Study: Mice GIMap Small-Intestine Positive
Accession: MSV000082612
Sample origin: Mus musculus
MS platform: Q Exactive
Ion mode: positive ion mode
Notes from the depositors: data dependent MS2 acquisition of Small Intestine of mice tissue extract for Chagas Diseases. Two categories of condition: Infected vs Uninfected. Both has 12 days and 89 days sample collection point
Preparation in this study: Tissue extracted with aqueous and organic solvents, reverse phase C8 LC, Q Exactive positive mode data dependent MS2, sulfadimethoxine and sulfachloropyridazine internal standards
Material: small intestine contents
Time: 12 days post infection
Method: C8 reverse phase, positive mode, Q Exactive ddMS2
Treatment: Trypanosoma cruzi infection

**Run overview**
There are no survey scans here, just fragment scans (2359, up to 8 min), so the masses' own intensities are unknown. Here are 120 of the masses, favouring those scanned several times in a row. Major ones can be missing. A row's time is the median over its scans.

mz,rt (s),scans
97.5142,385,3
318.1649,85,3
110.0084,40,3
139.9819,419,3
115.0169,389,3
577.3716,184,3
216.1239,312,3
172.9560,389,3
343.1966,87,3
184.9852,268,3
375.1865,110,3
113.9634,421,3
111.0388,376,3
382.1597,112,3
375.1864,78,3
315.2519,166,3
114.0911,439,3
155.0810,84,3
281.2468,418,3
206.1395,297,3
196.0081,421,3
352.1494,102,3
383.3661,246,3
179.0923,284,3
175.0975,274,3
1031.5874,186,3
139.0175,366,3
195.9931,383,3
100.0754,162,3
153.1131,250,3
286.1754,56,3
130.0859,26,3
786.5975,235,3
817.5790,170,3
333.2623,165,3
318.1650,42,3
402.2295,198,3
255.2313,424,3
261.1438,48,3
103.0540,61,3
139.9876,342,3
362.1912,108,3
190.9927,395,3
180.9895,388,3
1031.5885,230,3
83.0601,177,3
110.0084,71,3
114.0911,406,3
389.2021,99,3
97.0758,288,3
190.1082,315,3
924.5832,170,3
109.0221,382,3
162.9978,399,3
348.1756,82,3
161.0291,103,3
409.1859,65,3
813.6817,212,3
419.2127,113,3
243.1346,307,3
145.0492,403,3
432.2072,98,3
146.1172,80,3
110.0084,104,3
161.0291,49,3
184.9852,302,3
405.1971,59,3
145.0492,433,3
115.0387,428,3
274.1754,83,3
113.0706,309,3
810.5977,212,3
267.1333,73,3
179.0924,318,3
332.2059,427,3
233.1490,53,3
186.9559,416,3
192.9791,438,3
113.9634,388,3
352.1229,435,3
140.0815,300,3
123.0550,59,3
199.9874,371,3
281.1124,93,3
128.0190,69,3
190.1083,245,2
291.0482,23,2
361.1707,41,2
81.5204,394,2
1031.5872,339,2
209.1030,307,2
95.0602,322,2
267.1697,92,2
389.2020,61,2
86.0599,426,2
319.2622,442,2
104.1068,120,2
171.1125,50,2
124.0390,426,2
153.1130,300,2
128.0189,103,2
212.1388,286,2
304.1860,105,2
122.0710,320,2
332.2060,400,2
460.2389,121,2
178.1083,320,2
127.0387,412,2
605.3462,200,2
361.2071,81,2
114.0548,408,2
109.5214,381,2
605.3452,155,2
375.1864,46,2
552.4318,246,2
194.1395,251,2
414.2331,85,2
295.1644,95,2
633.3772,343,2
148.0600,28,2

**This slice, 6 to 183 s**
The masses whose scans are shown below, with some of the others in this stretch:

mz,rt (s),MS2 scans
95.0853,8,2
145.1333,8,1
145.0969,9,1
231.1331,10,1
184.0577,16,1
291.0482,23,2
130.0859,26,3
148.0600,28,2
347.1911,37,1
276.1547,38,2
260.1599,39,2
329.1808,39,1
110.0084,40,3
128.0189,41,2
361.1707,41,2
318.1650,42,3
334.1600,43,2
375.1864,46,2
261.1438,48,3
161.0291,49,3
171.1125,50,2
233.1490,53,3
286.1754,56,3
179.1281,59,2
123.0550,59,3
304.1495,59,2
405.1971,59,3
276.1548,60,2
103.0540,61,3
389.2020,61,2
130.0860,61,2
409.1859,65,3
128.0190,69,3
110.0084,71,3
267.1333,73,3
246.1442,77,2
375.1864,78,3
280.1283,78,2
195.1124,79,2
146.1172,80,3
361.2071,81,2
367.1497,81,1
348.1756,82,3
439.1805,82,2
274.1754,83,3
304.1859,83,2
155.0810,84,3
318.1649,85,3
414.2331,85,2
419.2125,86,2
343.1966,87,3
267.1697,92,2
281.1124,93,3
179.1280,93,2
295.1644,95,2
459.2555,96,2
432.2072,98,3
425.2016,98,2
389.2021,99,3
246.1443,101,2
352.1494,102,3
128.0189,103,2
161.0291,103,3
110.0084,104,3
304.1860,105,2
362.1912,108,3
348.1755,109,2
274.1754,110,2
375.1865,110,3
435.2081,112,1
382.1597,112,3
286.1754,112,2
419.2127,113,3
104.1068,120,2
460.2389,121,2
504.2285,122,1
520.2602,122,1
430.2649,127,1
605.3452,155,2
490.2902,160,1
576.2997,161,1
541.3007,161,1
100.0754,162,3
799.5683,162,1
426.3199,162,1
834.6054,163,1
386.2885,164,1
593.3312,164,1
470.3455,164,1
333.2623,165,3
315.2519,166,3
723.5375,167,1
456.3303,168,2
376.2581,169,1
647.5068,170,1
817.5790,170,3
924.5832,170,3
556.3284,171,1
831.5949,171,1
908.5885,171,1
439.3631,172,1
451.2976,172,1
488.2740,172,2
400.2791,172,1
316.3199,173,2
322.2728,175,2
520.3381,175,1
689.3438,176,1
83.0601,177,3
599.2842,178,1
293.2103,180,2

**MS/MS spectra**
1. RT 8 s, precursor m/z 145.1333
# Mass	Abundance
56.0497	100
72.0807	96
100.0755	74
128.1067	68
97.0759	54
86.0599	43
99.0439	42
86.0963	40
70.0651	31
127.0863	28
C7H17N2O+; most likely C7H16N2O as [M+H]+. No structure assigned. Estimated probability 0.81.
Peak assignments: 128.1067 = C7H14NO+; 100.0755 = C5H10NO+; 97.0759 = C5H9N2+; 86.0963 = C5H12N+; 86.0599 = C4H8NO+; 72.0807 = C4H10N+; 70.0651 = C4H8N+; 56.0497 = C3H6N+

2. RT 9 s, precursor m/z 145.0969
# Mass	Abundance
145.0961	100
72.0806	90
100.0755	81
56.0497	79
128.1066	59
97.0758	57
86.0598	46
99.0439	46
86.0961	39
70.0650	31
Ion formula C6H13N2O2+; adduct and structure open. Estimated probability 0.99.
Peak assignments: 145.0961 = C6H13N2O2+ (precursor); 100.0755 = C5H10NO+; 99.0439 = C5H7O2+; 97.0758 = C5H9N2+; 86.0961 = C5H12N+; 86.0598 = C4H8NO+; 72.0806 = C4H10N+; 70.0650 = C4H8N+; 56.0497 = C3H6N+

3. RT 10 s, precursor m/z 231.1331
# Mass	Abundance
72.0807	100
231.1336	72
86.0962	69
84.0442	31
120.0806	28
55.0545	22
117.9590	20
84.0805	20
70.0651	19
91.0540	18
Ion formula C10H19N2O4+; adduct and structure open. Estimated probability 0.98.
Peak assignments: 231.1336 = C10H19N2O4+ (precursor); 120.0806 = C8H10N+; 91.0540 = C7H7+; 86.0962 = C5H12N+; 84.0805 = C5H10N+; 84.0442 = C4H6NO+; 72.0807 = C4H10N+; 70.0651 = C4H8N+; 55.0545 = C4H7+

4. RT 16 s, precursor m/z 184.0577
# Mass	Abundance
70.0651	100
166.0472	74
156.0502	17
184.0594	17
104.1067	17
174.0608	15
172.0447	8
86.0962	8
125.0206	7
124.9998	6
Ion formula C6H11NNaO4+; adduct and structure open. Another ion of the same compound would help confirm this. Estimated probability 0.92.
Peak assignments: 184.0594 = C6H11NNaO4+ (precursor); 166.0472 = C6H9NNaO3+; 125.0206 = C4H6NaO3+; 70.0651 = C4H8N+

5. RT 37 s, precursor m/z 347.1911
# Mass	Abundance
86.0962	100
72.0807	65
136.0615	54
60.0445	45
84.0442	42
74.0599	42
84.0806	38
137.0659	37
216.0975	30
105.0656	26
[M+H]+ of C14H26N4O6; a weak lead is Ser-Gln-Ile, CCC(C)C(NC(=O)C(CCC(N)=O)NC(=O)C(N)CO)C(=O)O or something close to it. Estimated probability 0.52. Class: Carboxylic acids and derivatives.
Peak assignments: 216.0975 = C8H14N3O4+; 105.0656 = C3H9N2O2+; 86.0962 = C5H12N+; 84.0806 = C5H10N+; 84.0442 = C4H6NO+; 74.0599 = C3H8NO+; 72.0807 = C4H10N+; 60.0445 = C2H6NO+
Chance of each structure for C14H26N4O6 [M+H]+: 0.13 Ser-Gln-Ile, CCC(C)C(NC(=O)C(CCC(N)=O)NC(=O)C(N)CO)C(=O)O; 0.10 Ser-Gln-Leu, CC(C)CC(NC(=O)C(CCC(N)=O)NC(=O)C(N)CO)C(=O)O; 0.77 not listed

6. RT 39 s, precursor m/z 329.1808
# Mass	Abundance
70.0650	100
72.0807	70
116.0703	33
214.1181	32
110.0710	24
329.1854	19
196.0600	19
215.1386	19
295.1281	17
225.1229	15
Appears at about the same time as scan 5, and together they fit one molecule, C14H26N4O6, as [M+H]+ there and [M+H-H2O]+ here. So this ion is probably C14H25N4O5+.
Peak assignments: 225.1229 = C11H17N2O3+; 215.1386 = C10H19N2O3+; 214.1181 = C9H16N3O3+; 196.0600 = C9H10NO4+; 116.0703 = C5H10NO2+; 110.0710 = C5H8N3+; 72.0807 = C4H10N+; 70.0650 = C4H8N+

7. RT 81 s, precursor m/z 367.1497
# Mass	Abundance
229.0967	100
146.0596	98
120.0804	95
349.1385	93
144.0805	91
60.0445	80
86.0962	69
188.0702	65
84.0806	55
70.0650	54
C17H23N2O7+; most likely C17H22N2O7 as [M+H]+. No structure assigned. Estimated probability 0.95.
Peak assignments: 349.1385 = C17H21N2O6+; 229.0967 = C13H13N2O2+; 188.0702 = C11H10NO2+; 146.0596 = C9H8NO+; 144.0805 = C10H10N+; 120.0804 = C8H10N+; 86.0962 = C5H12N+; 84.0806 = C5H10N+; 70.0650 = C4H8N+; 60.0445 = C2H6NO+
Chance of each structure for C17H22N2O7 [M+H]+: 0.09 1-beta-D-Glucopyranosyl-L-tryptophan, NC(Cc1cn(C2OC(CO)C(O)C(O)C2O)c2ccccc12)C(=O)O; 0.06 Tryptophan 2-C-mannoside, NC(Cc1c(C2OC(CO)C(O)C(O)C2O)[nH]c2ccccc12)C(=O)O; 0.85 not listed

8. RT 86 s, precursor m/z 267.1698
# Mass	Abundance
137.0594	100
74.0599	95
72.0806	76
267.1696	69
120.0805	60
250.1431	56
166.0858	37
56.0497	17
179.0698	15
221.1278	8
Ion formula C14H23N2O3+; adduct and structure open. Estimated probability 0.99. Class: Phenols.
Peak assignments: 267.1696 = C14H23N2O3+ (precursor); 250.1431 = C14H20NO3+; 221.1278 = C12H17N2O2+; 179.0698 = C10H11O3+; 166.0858 = C9H12NO2+; 137.0594 = C8H9O2+; 120.0805 = C8H10N+; 74.0599 = C3H8NO+; 72.0806 = C4H10N+; 56.0497 = C3H6N+

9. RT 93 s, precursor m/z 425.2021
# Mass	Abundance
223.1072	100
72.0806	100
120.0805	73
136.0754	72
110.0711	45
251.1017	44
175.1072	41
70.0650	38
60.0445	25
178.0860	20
C19H29N4O7+; most likely C19H28N4O7 as [M+H]+. No structure assigned. Estimated probability 0.97.
Peak assignments: 251.1017 = C12H15N2O4+; 223.1072 = C11H15N2O3+; 178.0860 = C10H12NO2+; 175.1072 = C7H15N2O3+; 136.0754 = C8H10NO+; 120.0805 = C8H10N+; 110.0711 = C5H8N3+; 72.0806 = C4H10N+; 70.0650 = C4H8N+; 60.0445 = C2H6NO+
Chance of each structure for C19H28N4O7 [M+H]+: 0.20 CC(C)C(NC(=O)C(Cc1ccc(O)cc1)NC(=O)C(N)CO)C(=O)NCC(=O)O (in silico); 0.80 not listed

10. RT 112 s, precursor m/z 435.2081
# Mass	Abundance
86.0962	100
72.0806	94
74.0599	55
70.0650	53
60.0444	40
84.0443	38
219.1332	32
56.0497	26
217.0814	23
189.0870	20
C17H31N4O9+; most likely C17H30N4O9 as [M+H]+. No structure assigned. Estimated probability 0.94. Class: Polypeptides.
Peak assignments: 219.1332 = C9H19N2O4+; 217.0814 = C8H13N2O5+; 189.0870 = C7H13N2O4+; 86.0962 = C5H12N+; 84.0443 = C4H6NO+; 74.0599 = C3H8NO+; 72.0806 = C4H10N+; 70.0650 = C4H8N+; 60.0444 = C2H6NO+; 56.0497 = C3H6N+

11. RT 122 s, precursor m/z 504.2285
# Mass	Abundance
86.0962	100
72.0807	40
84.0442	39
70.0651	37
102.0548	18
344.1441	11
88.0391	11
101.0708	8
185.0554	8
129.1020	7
C20H34N5O10+; most likely C20H33N5O10 as [M+H]+. No structure assigned. Estimated probability 0.90.
Peak assignments: 344.1441 = C14H22N3O7+; 185.0554 = C7H9N2O4+; 129.1020 = C6H13N2O+; 102.0548 = C4H8NO2+; 101.0708 = C4H9N2O+; 88.0391 = C3H6NO2+; 86.0962 = C5H12N+; 84.0442 = C4H6NO+; 72.0807 = C4H10N+; 70.0651 = C4H8N+

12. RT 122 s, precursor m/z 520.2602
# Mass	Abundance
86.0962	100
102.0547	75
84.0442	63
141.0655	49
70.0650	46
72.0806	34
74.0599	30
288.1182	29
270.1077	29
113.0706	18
C21H38N5O10+; most likely C21H37N5O10 as [M+H]+. No structure assigned. Estimated probability 0.94. Class: Polypeptides.
Peak assignments: 288.1182 = C11H18N3O6+; 270.1077 = C11H16N3O5+; 141.0655 = C6H9N2O2+; 113.0706 = C5H9N2O+; 102.0547 = C4H8NO2+; 86.0962 = C5H12N+; 84.0442 = C4H6NO+; 74.0599 = C3H8NO+; 72.0806 = C4H10N+; 70.0650 = C4H8N+
Chance of each structure for C21H37N5O10 [M+H]+: 0.14 CC(C)CC(NC(=O)C(CCC(=O)O)NC(=O)C(NC(=O)CN)C(C)O)C(=O)NC(C(=O)O)C(C)O (in silico); 0.86 not listed

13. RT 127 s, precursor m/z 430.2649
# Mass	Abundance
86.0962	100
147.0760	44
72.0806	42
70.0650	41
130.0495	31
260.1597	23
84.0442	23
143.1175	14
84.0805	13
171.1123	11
C19H36N5O6+; most likely C19H35N5O6 as [M+H]+. No structure assigned. Estimated probability 0.98.
Peak assignments: 260.1597 = C11H22N3O4+; 171.1123 = C8H15N2O2+; 147.0760 = C5H11N2O3+; 143.1175 = C7H15N2O+; 130.0495 = C5H8NO3+; 86.0962 = C5H12N+; 84.0805 = C5H10N+; 84.0442 = C4H6NO+; 72.0806 = C4H10N+; 70.0650 = C4H8N+

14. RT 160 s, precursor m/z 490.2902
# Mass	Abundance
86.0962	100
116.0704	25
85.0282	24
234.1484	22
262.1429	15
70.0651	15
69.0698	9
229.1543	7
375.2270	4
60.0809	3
C26H40N3O6+; most likely C26H39N3O6 as [M+H]+. No structure assigned. Estimated probability 0.85. Class: Carboxylic acids and derivatives.
Peak assignments: 262.1429 = C15H20NO3+; 234.1484 = C14H20NO2+; 229.1543 = C11H21N2O3+; 116.0704 = C5H10NO2+; 86.0962 = C5H12N+; 85.0282 = C4H5O2+; 70.0651 = C4H8N+; 69.0698 = C5H9+

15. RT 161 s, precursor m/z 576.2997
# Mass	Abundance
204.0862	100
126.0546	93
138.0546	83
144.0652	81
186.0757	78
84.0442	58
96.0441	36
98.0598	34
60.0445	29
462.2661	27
Best ion formula, uncertain: C27H46NO12+. Estimated probability 0.75.
Peak assignments: 204.0862 = C8H14NO5+; 186.0757 = C8H12NO4+; 144.0652 = C6H10NO3+; 138.0546 = C7H8NO2+; 126.0546 = C6H8NO2+; 98.0598 = C5H8NO+; 96.0441 = C5H6NO+; 84.0442 = C4H6NO+; 60.0445 = C2H6NO+

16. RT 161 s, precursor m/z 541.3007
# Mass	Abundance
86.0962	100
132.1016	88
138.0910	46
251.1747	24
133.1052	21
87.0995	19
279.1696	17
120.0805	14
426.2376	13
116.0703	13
Best ion formula, uncertain: C29H41N4O6+. This scan alone may not settle the call. Estimated probability 0.73.
Peak assignments: 426.2376 = C24H32N3O4+; 279.1696 = C15H23N2O3+; 251.1747 = C14H23N2O2+; 138.0910 = C8H12NO+; 132.1016 = C6H14NO2+; 120.0805 = C8H10N+; 116.0703 = C5H10NO2+; 86.0962 = C5H12N+

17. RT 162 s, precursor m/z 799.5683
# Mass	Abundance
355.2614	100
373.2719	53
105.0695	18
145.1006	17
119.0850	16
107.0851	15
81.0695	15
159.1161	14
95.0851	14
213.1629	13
Small ions: 159.1161 C12H15+, 145.1006 C11H13+, 119.0850 C9H11+, 107.0851 C8H11+, 105.0695 C8H9+, 95.0851 C7H11+, 81.0695 C6H9+.

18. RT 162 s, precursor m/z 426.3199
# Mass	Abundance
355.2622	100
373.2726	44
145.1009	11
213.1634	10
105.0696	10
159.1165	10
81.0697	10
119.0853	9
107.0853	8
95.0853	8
Putatively cholic acid (C24H40O5, [M+NH4]+): C12CCC(C(C)CCC(=O)O)C1(C)C(O)CC1C2C(O)CC2CC(O)CCC21C.
Peak assignments: 373.2726 = C24H37O3+; 355.2622 = C24H35O2+; 213.1634 = C16H21+; 159.1165 = C12H15+; 145.1009 = C11H13+; 119.0853 = C9H11+; 107.0853 = C8H11+; 105.0696 = C8H9+; 95.0853 = C7H11+; 81.0697 = C6H9+

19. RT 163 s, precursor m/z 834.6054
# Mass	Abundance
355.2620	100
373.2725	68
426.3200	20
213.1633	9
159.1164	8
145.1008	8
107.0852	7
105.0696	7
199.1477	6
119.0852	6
Appears at about the same time as scan 18, and the two masses fit one molecule, C24H40O5, as [M+NH4]+ there and [2M+NH4]+ here. Tentatively cholic acid, CC(CCC(=O)O)C1CCC2C3C(O)CC4CC(O)CCC4(C)C3CC(O)C12C (C24H40O5, [2M+NH4]+). Estimated probability 0.51. Class: Steroids and steroid derivatives. Another ion of the same compound would help confirm this.
Peak assignments: 426.3200 = C24H44NO5+; 373.2725 = C24H37O3+; 355.2620 = C24H35O2+; 213.1633 = C16H21+; 199.1477 = C15H19+; 159.1164 = C12H15+; 145.1008 = C11H13+; 119.0852 = C9H11+; 107.0852 = C8H11+; 105.0696 = C8H9+

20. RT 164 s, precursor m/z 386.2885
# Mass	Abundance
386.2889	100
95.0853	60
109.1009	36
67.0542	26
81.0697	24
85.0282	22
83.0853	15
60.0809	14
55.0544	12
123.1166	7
Ion formula C21H40NO5+; adduct and structure open. Estimated probability 1.00. Class: Fatty Acyls.
Peak assignments: 386.2889 = C21H40NO5+ (precursor); 123.1166 = C9H15+; 109.1009 = C8H13+; 95.0853 = C7H11+; 85.0282 = C4H5O2+; 83.0853 = C6H11+; 81.0697 = C6H9+; 67.0542 = C5H7+; 60.0809 = C3H10N+; 55.0544 = C4H7+

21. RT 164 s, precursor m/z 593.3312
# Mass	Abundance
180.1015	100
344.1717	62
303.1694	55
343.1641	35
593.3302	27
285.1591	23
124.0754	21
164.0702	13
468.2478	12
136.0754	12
Tentatively Urobilinogen, CCC1=C(C)C(Cc2[nH]c(Cc3[nH]c(CC4NC(=O)C(C)=C4CC)c(C)c3CCC(=O)O)c(CCC(=O)O)c2C)NC1=O (C33H44N4O6, [M+H]+). Estimated probability 0.69. Class: Tetrapyrroles and derivatives.
Peak assignments: 593.3302 = C33H45N4O6+ (precursor); 468.2478 = C26H34N3O5+; 344.1717 = C19H24N2O4+•; 343.1641 = C19H23N2O4+; 303.1694 = C17H23N2O3+; 285.1591 = C17H21N2O2+; 180.1015 = C10H14NO2+; 164.0702 = C9H10NO2+; 136.0754 = C8H10NO+; 124.0754 = C7H10NO+
Chance of each structure for C33H44N4O6 [M+H]+: 0.69 Urobilinogen, CCC1=C(C)C(Cc2[nH]c(Cc3[nH]c(CC4NC(=O)C(C)=C4CC)c(C)c3CCC(=O)O)c(CCC(=O)O)c2C)NC1=O; 0.06 CCC1=C(C)C(Cc2[nH]c(Cc3[nH]c(CC4NC(=O)C(CC)=C4C)c(C)c3CCC(=O)O)c(CCC(=O)O)c2C)NC1=O; 0.25 not listed

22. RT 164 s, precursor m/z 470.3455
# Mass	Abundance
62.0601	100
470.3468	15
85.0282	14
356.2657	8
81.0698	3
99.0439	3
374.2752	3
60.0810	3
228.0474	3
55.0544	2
Tentatively the lipid CAR 19:2;O2 (C26H47NO6, [M+H]+). This scan alone may not settle the call. Estimated probability 0.60.
Peak assignments: 470.3468 = C26H48NO6+ (precursor); 85.0282 = C4H5O2+; 62.0601 = C2H8NO+

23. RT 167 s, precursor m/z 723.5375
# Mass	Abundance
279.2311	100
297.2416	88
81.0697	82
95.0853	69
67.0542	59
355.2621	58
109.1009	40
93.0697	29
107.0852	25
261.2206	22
Candidate ion formulas, none certain: C42H75O9+, score 0.79. Top candidate: [M+H]+ of C42H74O9. Under C42H75O9+: peaks explained: 355.2621 C24H35O2+, 297.2416 C18H33O3+, 279.2311 C18H31O2+, 261.2206 C18H29O+, 109.1009 C8H13+, 107.0852 C8H11+, 95.0853 C7H11+, 93.0697 C7H9+, 81.0697 C6H9+, 67.0542 C5H7+.

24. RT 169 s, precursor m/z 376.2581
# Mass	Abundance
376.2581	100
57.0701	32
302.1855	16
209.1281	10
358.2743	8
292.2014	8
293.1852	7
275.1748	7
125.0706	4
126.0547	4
Likely CC(C)(C)C(=O)Nc1cc(NC(=O)C(C)(C)C)cc(NC(=O)C(C)(C)C)c1 (C21H33N3O3, [M+H]+). Estimated probability 0.72.
Peak assignments: 376.2581 = C21H34N3O3+ (precursor); 302.1855 = C17H24N3O2+; 293.1852 = C16H25N2O3+; 292.2014 = C16H26N3O2+; 275.1748 = C16H23N2O2+; 209.1281 = C11H17N2O2+; 126.0547 = C6H8NO2+; 125.0706 = C6H9N2O+; 57.0701 = C4H9+
Chance of each structure for C21H33N3O3 [M+H]+: 0.72 CC(C)(C)C(=O)Nc1cc(NC(=O)C(C)(C)C)cc(NC(=O)C(C)(C)C)c1; 0.28 not listed

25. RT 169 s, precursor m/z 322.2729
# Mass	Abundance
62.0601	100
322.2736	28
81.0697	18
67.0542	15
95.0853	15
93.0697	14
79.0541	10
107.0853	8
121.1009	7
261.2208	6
Tentatively the lipid NAE 18:3 (C20H35NO2, [M+H]+). Estimated probability 0.98.
Peak assignments: 322.2736 = C20H36NO2+ (precursor); 261.2208 = C18H29O+; 121.1009 = C9H13+; 107.0853 = C8H11+; 95.0853 = C7H11+; 93.0697 = C7H9+; 81.0697 = C6H9+; 79.0541 = C6H7+; 67.0542 = C5H7+; 62.0601 = C2H8NO+

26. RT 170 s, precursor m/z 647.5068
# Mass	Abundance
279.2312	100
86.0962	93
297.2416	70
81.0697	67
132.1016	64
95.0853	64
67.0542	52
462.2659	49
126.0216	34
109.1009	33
Small ions: 132.1016 C6H14NO2+, 109.1009 C8H13+, 95.0853 C7H11+, 86.0962 C5H12N+, 81.0697 C6H9+, 67.0542 C5H7+. Possible markers: 86.0962 (leucine or isoleucine immonium).

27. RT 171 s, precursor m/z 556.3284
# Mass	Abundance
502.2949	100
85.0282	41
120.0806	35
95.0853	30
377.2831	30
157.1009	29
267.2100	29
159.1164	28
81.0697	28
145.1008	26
Best ion formula, uncertain: C29H50NO7S+. Estimated probability 0.51.
Peak assignments: 502.2949 = C26H46O7S+•; 377.2831 = C27H37O+; 267.2100 = C20H27+; 159.1164 = C12H15+; 157.1009 = C12H13+; 145.1008 = C11H13+; 120.0806 = C8H10N+; 95.0853 = C7H11+; 85.0282 = C4H5O2+; 81.0697 = C6H9+
Chance of each structure for C29H49NO7S [M+H]+: 0.12 CC(=CCCC(C)C1CCC2C3C(O)CC4CC(O)CCC4(C)C3CC(O)C12C)C(=O)NCCS(=O)(=O)O (in silico); 0.88 not listed

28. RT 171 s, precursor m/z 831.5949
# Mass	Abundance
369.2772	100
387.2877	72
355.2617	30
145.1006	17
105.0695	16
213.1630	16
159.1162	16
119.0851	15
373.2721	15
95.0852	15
Small ions: 159.1162 C12H15+, 145.1006 C11H13+, 119.0851 C9H11+, 105.0695 C8H9+, 95.0852 C7H11+.

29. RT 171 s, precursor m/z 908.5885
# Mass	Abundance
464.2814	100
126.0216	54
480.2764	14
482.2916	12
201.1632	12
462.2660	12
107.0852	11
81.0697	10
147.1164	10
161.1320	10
Small ions: 161.1320 C12H17+, 147.1164 C11H15+, 107.0852 C8H11+, 81.0697 C6H9+.

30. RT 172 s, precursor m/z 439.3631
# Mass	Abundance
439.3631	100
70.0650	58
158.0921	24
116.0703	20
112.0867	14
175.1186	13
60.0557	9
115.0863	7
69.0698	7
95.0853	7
Tentatively the lipid FA 18:1 amide of arginine (C24H46N4O3, [M+H]+). Estimated probability 0.52.
Peak assignments: 439.3631 = C24H47N4O3+ (precursor); 175.1186 = C6H15N4O2+; 158.0921 = C6H12N3O2+; 116.0703 = C5H10NO2+; 115.0863 = C5H11N2O+; 112.0867 = C5H10N3+; 95.0853 = C7H11+; 70.0650 = C4H8N+; 69.0698 = C5H9+

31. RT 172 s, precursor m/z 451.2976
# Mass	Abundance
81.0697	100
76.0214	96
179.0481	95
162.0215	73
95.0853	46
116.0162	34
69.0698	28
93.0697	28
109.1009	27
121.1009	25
Best ion formula, uncertain: C25H43N2O3S+. Estimated probability 0.79. Class: Carboxylic acids and derivatives.
Peak assignments: 162.0215 = C5H8NO3S+; 121.1009 = C9H13+; 116.0162 = C4H6NOS+; 109.1009 = C8H13+; 95.0853 = C7H11+; 93.0697 = C7H9+; 81.0697 = C6H9+; 76.0214 = C2H6NS+; 69.0698 = C5H9+

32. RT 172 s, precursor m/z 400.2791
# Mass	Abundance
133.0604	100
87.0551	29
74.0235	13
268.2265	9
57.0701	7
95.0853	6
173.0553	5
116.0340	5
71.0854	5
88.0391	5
[M+H]+ of C20H37N3O5; a weak lead is CCCCCCCCCCCCCC(=O)NCC(=O)NC(CC(N)=O)C(=O)O or something close to it. Estimated probability 0.69. Class: Carboxylic acids and derivatives.
Peak assignments: 268.2265 = C16H30NO2+; 173.0553 = C6H9N2O4+; 133.0604 = C4H9N2O3+; 116.0340 = C4H6NO3+; 95.0853 = C7H11+; 88.0391 = C3H6NO2+; 87.0551 = C3H7N2O+; 74.0235 = C2H4NO2+; 71.0854 = C5H11+; 57.0701 = C4H9+

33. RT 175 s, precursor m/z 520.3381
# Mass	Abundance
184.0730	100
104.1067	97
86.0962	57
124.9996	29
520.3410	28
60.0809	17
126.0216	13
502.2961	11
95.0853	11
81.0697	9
lysophosphatidylcholine; LPC 18:2; C26H50NO7P; [M+H]+.
Peak assignments: 520.3410 = C26H51NO7P+ (precursor); 184.0730 = C5H15NO4P+; 124.9996 = C2H6O4P+; 104.1067 = C5H14NO+; 95.0853 = C7H11+; 86.0962 = C5H12N+; 81.0697 = C6H9+; 60.0809 = C3H10N+

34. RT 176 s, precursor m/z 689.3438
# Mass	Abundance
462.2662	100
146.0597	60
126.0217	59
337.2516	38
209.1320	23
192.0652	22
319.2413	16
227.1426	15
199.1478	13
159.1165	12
Small ions: 159.1165 C12H15+.

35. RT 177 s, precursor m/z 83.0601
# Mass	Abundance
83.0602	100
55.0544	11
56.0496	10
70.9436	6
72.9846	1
C4H7N2+; most likely C4H6N2 as [M+H]+. No structure assigned.

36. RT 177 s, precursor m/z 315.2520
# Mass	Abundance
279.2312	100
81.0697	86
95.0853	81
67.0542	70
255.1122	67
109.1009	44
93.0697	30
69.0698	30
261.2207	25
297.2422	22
Tentatively the lipid FA 18:1;O2 (C18H34O4, [M+H]+). Estimated probability 0.53.
Peak assignments: 297.2422 = C18H33O3+; 279.2312 = C18H31O2+; 261.2207 = C18H29O+; 109.1009 = C8H13+; 95.0853 = C7H11+; 93.0697 = C7H9+; 81.0697 = C6H9+; 69.0698 = C5H9+; 67.0542 = C5H7+

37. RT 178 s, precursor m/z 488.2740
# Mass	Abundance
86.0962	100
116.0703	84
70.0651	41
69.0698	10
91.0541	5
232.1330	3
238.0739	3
Best ion formula, uncertain: C26H38N3O6+. Estimated probability 0.88. Class: Carboxylic acids and derivatives.
Peak assignments: 116.0703 = C5H10NO2+; 91.0541 = C7H7+; 86.0962 = C5H12N+; 70.0651 = C4H8N+; 69.0698 = C5H9+

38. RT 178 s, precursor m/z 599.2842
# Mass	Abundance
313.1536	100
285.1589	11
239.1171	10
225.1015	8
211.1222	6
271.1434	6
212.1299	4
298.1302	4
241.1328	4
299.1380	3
C34H39N4O6+; most likely C34H38N4O6 as [M+H]+. No structure assigned. Estimated probability 0.97.
Peak assignments: 313.1536 = C18H21N2O3+; 285.1589 = C17H21N2O2+; 271.1434 = C16H19N2O2+; 239.1171 = C15H15N2O+; 225.1015 = C14H13N2O+; 211.1222 = C14H15N2+
Chance of each structure for C34H38N4O6 [M+H]+: 0.11 C=CC1=C(C)C(=Cc2[nH]c(Cc3[nH]c(C=C4NC(=O)C(C)=C4C=C)c(C)c3CCC(=O)O)c(CCC(=O)OC)c2C)NC1=O; 0.08 C=CC1=C(C)C(=O)NC1=Cc1[nH]c(C(C)c2[nH]c(C=C3NC(=O)C(C)=C3C=C)c(C)c2CCC(=O)O)c(CCC(=O)O)c1C; 0.08 C=CC1=C(C)C(=Cc2[nH]c(Cc3[nH]c(C=C4NC(=O)C(C)=C4C=C)c(C)c3CCC(=O)OC)c(CCC(=O)O)c2C)NC1=O; 0.06 C=CC1=C(C)C(=Cc2[nH]c(Cc3[nH]c(C=C4NC(=O)C(C=C)=C4C)c(C)c3CCC(=O)OC)c(CCC(=O)O)c2C)NC1=O; 0.04 C=CC1=C(C)C(=O)NC1=Cc1[nH]c(Cc2[nH]c(C=C3NC(=O)C(C)=C3C=C)c(C)c2CCC(=O)OC)c(CCC(=O)O)c1C; 0.63 not listed

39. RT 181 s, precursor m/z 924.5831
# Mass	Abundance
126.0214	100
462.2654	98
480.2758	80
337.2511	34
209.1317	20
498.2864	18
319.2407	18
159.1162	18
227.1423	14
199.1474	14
Small ions: 159.1162 C12H15+.

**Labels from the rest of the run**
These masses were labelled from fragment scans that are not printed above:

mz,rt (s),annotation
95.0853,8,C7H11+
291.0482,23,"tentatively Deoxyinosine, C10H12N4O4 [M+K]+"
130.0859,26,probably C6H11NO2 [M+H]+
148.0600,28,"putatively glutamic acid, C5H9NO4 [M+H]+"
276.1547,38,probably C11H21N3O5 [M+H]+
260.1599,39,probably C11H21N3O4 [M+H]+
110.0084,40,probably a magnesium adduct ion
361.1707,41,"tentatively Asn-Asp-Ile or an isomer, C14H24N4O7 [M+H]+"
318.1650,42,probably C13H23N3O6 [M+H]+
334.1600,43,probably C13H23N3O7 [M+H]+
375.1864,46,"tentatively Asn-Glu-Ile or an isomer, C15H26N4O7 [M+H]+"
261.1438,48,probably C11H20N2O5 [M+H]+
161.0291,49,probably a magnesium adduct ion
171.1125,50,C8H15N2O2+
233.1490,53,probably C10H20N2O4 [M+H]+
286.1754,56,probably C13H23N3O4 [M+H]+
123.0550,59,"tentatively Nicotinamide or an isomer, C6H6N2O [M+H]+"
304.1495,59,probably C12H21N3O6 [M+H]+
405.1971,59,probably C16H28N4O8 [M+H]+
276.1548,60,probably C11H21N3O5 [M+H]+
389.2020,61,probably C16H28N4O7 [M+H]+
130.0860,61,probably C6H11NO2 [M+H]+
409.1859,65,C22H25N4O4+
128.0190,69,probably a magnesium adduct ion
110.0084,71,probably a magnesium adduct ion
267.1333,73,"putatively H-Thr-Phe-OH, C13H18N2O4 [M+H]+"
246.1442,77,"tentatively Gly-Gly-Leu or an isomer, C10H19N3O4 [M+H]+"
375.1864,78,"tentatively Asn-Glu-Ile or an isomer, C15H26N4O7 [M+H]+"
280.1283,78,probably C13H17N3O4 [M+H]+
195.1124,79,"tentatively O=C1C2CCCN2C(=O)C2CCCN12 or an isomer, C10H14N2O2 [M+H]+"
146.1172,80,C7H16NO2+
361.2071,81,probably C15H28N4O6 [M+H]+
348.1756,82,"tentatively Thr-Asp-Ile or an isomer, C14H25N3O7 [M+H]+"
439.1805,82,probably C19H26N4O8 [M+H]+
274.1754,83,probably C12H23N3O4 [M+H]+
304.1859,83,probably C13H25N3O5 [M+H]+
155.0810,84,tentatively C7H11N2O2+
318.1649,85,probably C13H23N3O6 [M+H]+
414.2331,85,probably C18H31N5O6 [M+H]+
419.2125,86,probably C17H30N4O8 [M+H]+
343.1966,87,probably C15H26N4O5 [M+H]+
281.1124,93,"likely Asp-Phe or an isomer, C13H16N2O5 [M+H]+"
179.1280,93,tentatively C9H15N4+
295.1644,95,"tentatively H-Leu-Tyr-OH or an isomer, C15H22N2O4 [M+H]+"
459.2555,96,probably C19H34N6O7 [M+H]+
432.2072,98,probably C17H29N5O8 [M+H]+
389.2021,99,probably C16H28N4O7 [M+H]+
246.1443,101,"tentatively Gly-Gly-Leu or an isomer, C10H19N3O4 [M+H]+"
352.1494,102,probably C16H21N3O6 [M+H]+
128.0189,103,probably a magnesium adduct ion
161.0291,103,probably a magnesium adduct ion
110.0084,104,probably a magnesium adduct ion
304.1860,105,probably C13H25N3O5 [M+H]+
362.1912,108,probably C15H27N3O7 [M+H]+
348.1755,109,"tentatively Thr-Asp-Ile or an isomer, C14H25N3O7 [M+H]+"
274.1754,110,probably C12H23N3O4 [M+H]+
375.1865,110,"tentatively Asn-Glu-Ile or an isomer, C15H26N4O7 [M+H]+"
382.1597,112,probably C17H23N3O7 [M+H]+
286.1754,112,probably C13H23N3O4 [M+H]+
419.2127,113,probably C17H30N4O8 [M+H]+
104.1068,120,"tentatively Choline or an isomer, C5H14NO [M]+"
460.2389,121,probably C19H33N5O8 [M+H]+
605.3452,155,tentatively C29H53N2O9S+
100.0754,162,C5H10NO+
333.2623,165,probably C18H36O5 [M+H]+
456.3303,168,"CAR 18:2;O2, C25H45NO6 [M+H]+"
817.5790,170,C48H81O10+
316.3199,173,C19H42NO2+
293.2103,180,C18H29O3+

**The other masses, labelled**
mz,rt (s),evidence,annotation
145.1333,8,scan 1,probably C7H16N2O [M+H]+
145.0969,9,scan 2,C6H13N2O2+
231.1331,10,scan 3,C10H19N2O4+
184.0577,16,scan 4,probably C6H11NNaO4+
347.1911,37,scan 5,"tentatively Ser-Gln-Ile or an isomer, C14H26N4O6 [M+H]+"
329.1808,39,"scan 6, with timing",probably [M+H-H2O]+ of the molecule that gives 347.1911 (tentatively Ser-Gln-Ile or an isomer)
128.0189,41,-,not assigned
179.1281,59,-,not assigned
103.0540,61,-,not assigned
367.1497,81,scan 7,probably C17H22N2O7 [M+H]+
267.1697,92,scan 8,C14H23N2O3+
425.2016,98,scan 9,probably C19H28N4O7 [M+H]+
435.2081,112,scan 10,probably C17H30N4O9 [M+H]+
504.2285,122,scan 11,probably C20H33N5O10 [M+H]+
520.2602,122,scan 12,probably C21H37N5O10 [M+H]+
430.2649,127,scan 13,probably C19H35N5O6 [M+H]+
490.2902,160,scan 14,probably C26H39N3O6 [M+H]+
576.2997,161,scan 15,tentatively C27H46NO12+
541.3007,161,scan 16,tentatively C29H41N4O6+
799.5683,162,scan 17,not assigned
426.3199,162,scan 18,"putatively cholic acid, C24H40O5 [M+NH4]+"
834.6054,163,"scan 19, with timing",probably [2M+NH4]+ of the molecule that gives 426.3199 (putatively cholic acid)
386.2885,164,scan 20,C21H40NO5+
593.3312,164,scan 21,"tentatively Urobilinogen, C33H44N4O6 [M+H]+"
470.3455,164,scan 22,"tentatively CAR 19:2;O2, C26H47NO6 [M+H]+"
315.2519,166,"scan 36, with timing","tentatively FA 18:1;O2, C18H34O4 [M+H]+, though it may just be [M+H-H2O]+ of the molecule that gives 333.2623 (C18H36O5)"
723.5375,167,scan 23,not assigned
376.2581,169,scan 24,"likely CC(C)(C)C(=O)Nc1cc(NC(=O)C(C)(C)C)cc(NC(=O)C(C)(C)C)c1, C21H33N3O3 [M+H]+, usually a lab contaminant"
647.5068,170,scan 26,not assigned
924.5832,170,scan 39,not assigned
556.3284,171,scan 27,tentatively C29H50NO7S+
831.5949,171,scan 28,not assigned
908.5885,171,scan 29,not assigned
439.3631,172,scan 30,"tentatively FA 18:1 amide of arginine, C24H46N4O3 [M+H]+"
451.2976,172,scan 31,tentatively C25H43N2O3S+
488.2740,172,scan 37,tentatively C26H38N3O6+
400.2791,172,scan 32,"tentatively CCCCCCCCCCCCCC(=O)NCC(=O)NC(CC(N)=O)C(=O)O or an isomer, C20H37N3O5 [M+H]+"
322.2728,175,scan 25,"tentatively NAE 18:3, C20H35NO2 [M+H]+"
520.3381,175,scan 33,"LPC 18:2, C26H50NO7P [M+H]+"
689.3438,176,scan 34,not assigned
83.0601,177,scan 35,probably C4H6N2 [M+H]+
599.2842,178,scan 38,probably C34H38N4O6 [M+H]+

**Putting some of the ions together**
- At 37 s, 2 masses probably come from one molecule, tentatively Ser-Gln-Ile or an isomer (C14H26N4O6): 347.1911 [M+H]+ and 329.1808 [M+H-H2O]+.
- At 162 s, 2 masses probably come from one molecule, putatively cholic acid (C24H40O5): 426.3199 [M+NH4]+ and 834.6054 [2M+NH4]+.